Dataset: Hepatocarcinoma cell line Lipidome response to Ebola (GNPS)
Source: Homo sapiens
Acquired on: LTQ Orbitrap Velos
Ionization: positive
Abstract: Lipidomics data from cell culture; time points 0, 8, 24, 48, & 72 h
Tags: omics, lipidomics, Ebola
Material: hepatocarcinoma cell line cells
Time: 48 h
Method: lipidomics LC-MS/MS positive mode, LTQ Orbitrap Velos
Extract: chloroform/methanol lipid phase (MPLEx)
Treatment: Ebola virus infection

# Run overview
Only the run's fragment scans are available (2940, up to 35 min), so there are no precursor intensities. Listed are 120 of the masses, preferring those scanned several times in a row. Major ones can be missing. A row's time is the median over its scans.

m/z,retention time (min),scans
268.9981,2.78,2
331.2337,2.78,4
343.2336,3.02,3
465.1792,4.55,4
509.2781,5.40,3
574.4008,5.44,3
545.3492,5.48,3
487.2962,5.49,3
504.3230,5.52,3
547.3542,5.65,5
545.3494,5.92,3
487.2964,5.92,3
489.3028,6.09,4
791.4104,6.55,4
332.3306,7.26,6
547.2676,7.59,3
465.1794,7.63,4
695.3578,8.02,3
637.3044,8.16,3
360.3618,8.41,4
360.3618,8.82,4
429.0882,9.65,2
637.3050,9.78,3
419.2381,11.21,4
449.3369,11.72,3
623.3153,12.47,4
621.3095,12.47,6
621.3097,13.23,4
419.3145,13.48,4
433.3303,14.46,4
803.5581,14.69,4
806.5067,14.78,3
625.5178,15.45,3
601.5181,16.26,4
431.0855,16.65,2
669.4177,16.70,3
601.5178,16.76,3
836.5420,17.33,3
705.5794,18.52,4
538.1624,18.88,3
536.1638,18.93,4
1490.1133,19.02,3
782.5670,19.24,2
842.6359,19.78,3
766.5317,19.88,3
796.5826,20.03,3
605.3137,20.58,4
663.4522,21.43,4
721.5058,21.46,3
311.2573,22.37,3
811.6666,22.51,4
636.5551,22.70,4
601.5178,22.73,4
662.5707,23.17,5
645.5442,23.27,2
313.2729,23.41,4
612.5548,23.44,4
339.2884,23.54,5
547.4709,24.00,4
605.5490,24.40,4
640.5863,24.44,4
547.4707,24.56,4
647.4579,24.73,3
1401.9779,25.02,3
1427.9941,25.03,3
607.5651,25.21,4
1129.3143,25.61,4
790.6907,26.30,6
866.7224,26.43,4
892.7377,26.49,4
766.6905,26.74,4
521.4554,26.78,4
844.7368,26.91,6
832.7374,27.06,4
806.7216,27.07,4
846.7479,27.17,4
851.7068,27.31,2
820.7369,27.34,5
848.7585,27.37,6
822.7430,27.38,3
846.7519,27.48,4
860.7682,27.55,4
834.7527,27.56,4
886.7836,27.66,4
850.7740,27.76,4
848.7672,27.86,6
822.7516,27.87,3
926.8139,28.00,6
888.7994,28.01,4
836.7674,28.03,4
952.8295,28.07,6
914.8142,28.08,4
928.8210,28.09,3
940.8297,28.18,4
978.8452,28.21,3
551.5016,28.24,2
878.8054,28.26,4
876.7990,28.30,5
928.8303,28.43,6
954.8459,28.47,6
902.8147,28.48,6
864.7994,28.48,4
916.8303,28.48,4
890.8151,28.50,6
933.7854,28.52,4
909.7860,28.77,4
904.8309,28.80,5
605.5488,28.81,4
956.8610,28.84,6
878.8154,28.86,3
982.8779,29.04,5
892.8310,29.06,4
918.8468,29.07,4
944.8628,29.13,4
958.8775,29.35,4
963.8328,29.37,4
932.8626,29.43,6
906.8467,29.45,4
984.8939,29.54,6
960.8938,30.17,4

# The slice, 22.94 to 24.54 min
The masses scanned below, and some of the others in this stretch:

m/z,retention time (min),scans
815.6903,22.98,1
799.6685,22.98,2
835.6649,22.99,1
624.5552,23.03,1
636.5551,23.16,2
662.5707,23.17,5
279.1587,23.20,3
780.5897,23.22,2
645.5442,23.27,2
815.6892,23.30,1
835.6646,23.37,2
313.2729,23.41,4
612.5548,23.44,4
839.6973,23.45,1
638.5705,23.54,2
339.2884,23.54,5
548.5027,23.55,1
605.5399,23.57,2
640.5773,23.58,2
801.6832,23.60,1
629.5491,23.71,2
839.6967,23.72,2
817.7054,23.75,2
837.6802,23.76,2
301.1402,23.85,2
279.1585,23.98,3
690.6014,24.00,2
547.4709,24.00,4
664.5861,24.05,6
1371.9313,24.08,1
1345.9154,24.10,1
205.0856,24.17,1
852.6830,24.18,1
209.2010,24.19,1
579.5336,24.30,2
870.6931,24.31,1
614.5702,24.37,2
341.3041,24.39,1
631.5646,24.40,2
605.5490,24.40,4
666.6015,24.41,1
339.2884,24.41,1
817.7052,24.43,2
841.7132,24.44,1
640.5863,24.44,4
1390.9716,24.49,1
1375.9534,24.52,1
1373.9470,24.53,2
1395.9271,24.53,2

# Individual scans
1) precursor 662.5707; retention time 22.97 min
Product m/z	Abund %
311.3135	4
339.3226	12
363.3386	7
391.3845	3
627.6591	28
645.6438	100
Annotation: Reads as inorganic or metal-containing ion. (p = 0.80)

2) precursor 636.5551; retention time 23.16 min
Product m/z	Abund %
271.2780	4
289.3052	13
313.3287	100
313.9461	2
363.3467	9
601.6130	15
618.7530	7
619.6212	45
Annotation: Best ion formula, uncertain: C39H74NO5+. A better scan would help confirm this. Some main peaks are unassigned, so the spectrum may be mixed.

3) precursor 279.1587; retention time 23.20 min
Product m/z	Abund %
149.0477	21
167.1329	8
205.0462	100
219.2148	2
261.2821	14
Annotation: Ion formula C16H23O4+; adduct and structure open. A better scan would help confirm this. Some main peaks are unassigned, so the spectrum may be mixed.

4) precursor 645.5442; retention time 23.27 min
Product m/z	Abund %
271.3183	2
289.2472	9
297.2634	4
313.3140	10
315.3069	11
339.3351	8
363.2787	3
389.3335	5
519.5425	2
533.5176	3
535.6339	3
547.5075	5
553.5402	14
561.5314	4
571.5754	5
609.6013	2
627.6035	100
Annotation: Best ion formula, uncertain: C41H73O5+. A better scan would help confirm this. Some main peaks are unassigned, so the spectrum may be mixed.

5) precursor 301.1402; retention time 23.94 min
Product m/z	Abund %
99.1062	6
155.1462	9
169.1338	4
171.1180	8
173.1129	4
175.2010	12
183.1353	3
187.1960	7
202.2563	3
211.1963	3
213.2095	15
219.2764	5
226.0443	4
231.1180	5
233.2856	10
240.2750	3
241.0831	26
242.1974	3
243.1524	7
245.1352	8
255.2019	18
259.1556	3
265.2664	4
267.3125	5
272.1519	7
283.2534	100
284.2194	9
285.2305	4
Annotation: Best ion formula, uncertain: C16H22NaO4+. A better scan would help confirm this. Some main peaks are unassigned, so the spectrum may be mixed.

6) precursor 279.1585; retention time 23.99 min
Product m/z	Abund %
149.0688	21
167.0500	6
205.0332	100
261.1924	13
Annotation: Ion formula C16H23O4+; adduct and structure open. A better scan would help confirm this. Some main peaks are unassigned, so the spectrum may be mixed.

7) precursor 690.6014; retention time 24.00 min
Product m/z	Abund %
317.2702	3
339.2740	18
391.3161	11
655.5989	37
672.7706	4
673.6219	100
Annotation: Ion formula C43H80NO5+; adduct and structure open. A better scan would help confirm this. Some main peaks are unassigned, so the spectrum may be mixed.

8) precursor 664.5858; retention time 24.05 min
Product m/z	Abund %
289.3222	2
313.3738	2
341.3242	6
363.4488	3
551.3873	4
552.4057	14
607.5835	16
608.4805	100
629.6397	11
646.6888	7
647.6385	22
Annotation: Reads as inorganic or metal-containing ion. (p = 0.80)

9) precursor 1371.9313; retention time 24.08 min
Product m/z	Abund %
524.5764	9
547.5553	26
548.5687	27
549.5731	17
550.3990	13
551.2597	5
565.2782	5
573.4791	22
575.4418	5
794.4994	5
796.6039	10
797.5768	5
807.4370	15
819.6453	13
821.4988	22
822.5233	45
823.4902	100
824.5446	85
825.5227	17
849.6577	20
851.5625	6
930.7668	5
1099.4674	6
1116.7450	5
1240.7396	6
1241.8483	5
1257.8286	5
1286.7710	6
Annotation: Best ion formula, uncertain: C75H137O17P2+. This ion alone may not settle the call. Some main peaks are unassigned, so the spectrum may be mixed.

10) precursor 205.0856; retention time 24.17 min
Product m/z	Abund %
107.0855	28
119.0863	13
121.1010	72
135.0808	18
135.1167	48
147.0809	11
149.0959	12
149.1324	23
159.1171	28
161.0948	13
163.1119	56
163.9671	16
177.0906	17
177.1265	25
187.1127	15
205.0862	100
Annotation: Ion formula C12H13O3+; adduct and structure open. A better scan would help confirm this.

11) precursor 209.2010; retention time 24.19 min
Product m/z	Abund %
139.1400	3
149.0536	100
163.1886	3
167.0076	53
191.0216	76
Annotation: Ion formula C13H25N2+; adduct and structure open. A better scan would help confirm this. Some main peaks are unassigned, so the spectrum may be mixed.

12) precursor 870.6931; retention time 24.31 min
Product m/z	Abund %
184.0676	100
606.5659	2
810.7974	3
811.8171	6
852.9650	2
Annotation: Ion formula C50H97NO8P+; adduct and structure open. Some main peaks are unassigned, so the spectrum may be mixed.

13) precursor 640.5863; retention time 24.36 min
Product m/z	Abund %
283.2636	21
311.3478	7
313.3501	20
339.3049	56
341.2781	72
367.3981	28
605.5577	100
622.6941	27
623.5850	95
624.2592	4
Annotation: Best ion formula, uncertain: C39H78NO5+.

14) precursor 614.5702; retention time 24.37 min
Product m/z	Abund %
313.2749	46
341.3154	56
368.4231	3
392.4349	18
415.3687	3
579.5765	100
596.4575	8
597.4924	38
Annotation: Ion formula C37H76NO5+; adduct and structure open. A better scan would help confirm this.

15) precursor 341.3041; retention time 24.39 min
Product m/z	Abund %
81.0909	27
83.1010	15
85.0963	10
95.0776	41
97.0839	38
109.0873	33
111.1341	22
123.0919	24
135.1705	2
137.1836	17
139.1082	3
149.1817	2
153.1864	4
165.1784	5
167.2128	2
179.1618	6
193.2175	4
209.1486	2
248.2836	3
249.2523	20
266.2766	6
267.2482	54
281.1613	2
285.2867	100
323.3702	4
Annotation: Best ion formula, uncertain: C21H41O3+. A better scan would help confirm this. Some main peaks are unassigned, so the spectrum may be mixed.

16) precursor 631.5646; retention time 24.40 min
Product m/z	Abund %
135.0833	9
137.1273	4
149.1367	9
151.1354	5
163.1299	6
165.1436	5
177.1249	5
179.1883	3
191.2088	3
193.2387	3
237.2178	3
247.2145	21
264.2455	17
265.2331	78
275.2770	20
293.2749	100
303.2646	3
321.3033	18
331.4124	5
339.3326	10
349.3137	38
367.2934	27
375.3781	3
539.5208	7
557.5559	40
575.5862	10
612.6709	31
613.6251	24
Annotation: Best ion formula, uncertain: C41H75O4+. Some main peaks are unassigned, so the spectrum may be mixed.

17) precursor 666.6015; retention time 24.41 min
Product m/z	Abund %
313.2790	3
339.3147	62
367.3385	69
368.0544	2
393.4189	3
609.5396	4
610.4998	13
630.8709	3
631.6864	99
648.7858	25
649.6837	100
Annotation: Ion formula C41H80NO5+; adduct and structure open. A better scan would help confirm this. Some main peaks are unassigned, so the spectrum may be mixed.

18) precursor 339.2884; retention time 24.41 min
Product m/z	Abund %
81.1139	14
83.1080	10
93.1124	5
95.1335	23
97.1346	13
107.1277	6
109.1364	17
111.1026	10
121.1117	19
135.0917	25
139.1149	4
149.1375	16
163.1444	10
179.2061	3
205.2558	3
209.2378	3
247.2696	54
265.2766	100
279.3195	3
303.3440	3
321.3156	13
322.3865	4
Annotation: Ion formula C21H39O3+; adduct and structure open. A better scan would help confirm this. Some main peaks are unassigned, so the spectrum may be mixed.

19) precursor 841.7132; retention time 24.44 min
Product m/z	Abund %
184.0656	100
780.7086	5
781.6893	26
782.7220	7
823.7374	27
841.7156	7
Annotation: Probably SM 44:2;O2, C49H97N2O6P, as [M+H]+. A better scan would help confirm this. (p = 0.76)

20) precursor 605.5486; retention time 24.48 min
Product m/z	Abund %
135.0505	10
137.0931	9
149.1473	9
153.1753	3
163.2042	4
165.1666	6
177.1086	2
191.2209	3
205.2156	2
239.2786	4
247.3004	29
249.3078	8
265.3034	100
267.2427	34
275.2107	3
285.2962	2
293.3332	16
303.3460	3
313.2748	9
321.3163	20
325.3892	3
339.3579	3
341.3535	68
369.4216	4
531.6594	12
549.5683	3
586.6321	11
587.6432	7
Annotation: Best ion formula, uncertain: C39H73O4+.

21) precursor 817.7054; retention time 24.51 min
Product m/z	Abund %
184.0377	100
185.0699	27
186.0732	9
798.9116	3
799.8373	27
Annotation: Probably SM 42:1;O2, C47H95N2O6P, as [M+H]+. What was isolated is the M+2 isotope of that ion. (p = 0.77)

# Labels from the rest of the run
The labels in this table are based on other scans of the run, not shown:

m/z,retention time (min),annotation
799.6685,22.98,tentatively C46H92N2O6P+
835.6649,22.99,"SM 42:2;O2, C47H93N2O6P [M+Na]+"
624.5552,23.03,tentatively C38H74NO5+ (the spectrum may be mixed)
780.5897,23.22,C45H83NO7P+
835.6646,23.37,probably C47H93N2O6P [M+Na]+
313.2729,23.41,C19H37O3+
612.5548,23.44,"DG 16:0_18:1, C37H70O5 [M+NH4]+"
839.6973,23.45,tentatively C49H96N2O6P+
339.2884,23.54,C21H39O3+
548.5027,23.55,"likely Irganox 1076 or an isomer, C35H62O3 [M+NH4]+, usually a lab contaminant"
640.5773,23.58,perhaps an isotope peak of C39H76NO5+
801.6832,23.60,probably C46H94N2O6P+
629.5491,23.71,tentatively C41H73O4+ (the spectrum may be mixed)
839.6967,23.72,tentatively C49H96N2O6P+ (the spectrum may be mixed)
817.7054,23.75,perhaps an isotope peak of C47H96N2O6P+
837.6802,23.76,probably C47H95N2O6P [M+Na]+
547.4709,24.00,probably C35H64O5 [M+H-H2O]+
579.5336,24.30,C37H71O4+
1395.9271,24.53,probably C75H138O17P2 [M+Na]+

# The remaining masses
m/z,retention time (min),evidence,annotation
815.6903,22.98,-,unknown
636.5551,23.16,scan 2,tentatively C39H74NO5+ (the spectrum may be mixed)
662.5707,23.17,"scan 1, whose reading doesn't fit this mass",unknown
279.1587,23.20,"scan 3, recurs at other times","probably C16H23O4+ (the spectrum may be mixed) (perhaps background, or a peak's tail)"
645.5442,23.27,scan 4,tentatively C41H73O5+ (the spectrum may be mixed)
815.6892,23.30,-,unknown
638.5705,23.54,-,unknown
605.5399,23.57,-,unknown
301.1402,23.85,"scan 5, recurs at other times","tentatively C16H22NaO4+ (the spectrum may be mixed) (perhaps background, or a peak's tail)"
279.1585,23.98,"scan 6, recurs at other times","probably C16H23O4+ (the spectrum may be mixed) (perhaps background, or a peak's tail)"
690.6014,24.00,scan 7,probably C43H80NO5+ (the spectrum may be mixed)
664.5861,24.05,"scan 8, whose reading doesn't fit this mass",unknown
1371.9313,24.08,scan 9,tentatively C75H137O17P2+ (the spectrum may be mixed)
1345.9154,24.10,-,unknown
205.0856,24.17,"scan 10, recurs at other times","probably C12H13O3+ (perhaps background, or a peak's tail)"
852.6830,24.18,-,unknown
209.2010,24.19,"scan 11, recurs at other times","probably C13H25N2+ (the spectrum may be mixed) (perhaps background, or a peak's tail)"
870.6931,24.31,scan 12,probably C50H97NO8P+ (the spectrum may be mixed)
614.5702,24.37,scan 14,probably C37H76NO5+
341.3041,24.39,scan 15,tentatively C21H41O3+ (the spectrum may be mixed)
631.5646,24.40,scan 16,tentatively C41H75O4+ (the spectrum may be mixed)
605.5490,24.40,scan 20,tentatively C39H73O4+
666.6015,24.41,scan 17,probably C41H80NO5+ (the spectrum may be mixed)
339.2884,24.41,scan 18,probably C21H39O3+ (the spectrum may be mixed)
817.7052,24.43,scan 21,perhaps an isotope peak of C47H96N2O6P+
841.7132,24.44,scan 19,"likely SM 44:2;O2, C49H97N2O6P [M+H]+"
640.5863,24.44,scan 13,tentatively C39H78NO5+
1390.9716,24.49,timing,probably [M+NH4]+ of the molecule that gives 1395.9271 (C75H138O17P2)
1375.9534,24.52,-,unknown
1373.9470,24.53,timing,probably [M+H]+ of the molecule that gives 1395.9271 (C75H138O17P2)

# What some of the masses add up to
- At 24.53 min, 3 masses probably come from one molecule, C75H138O17P2: 1395.9271 [M+Na]+, 1373.9470 [M+H]+ and 1390.9716 [M+NH4]+.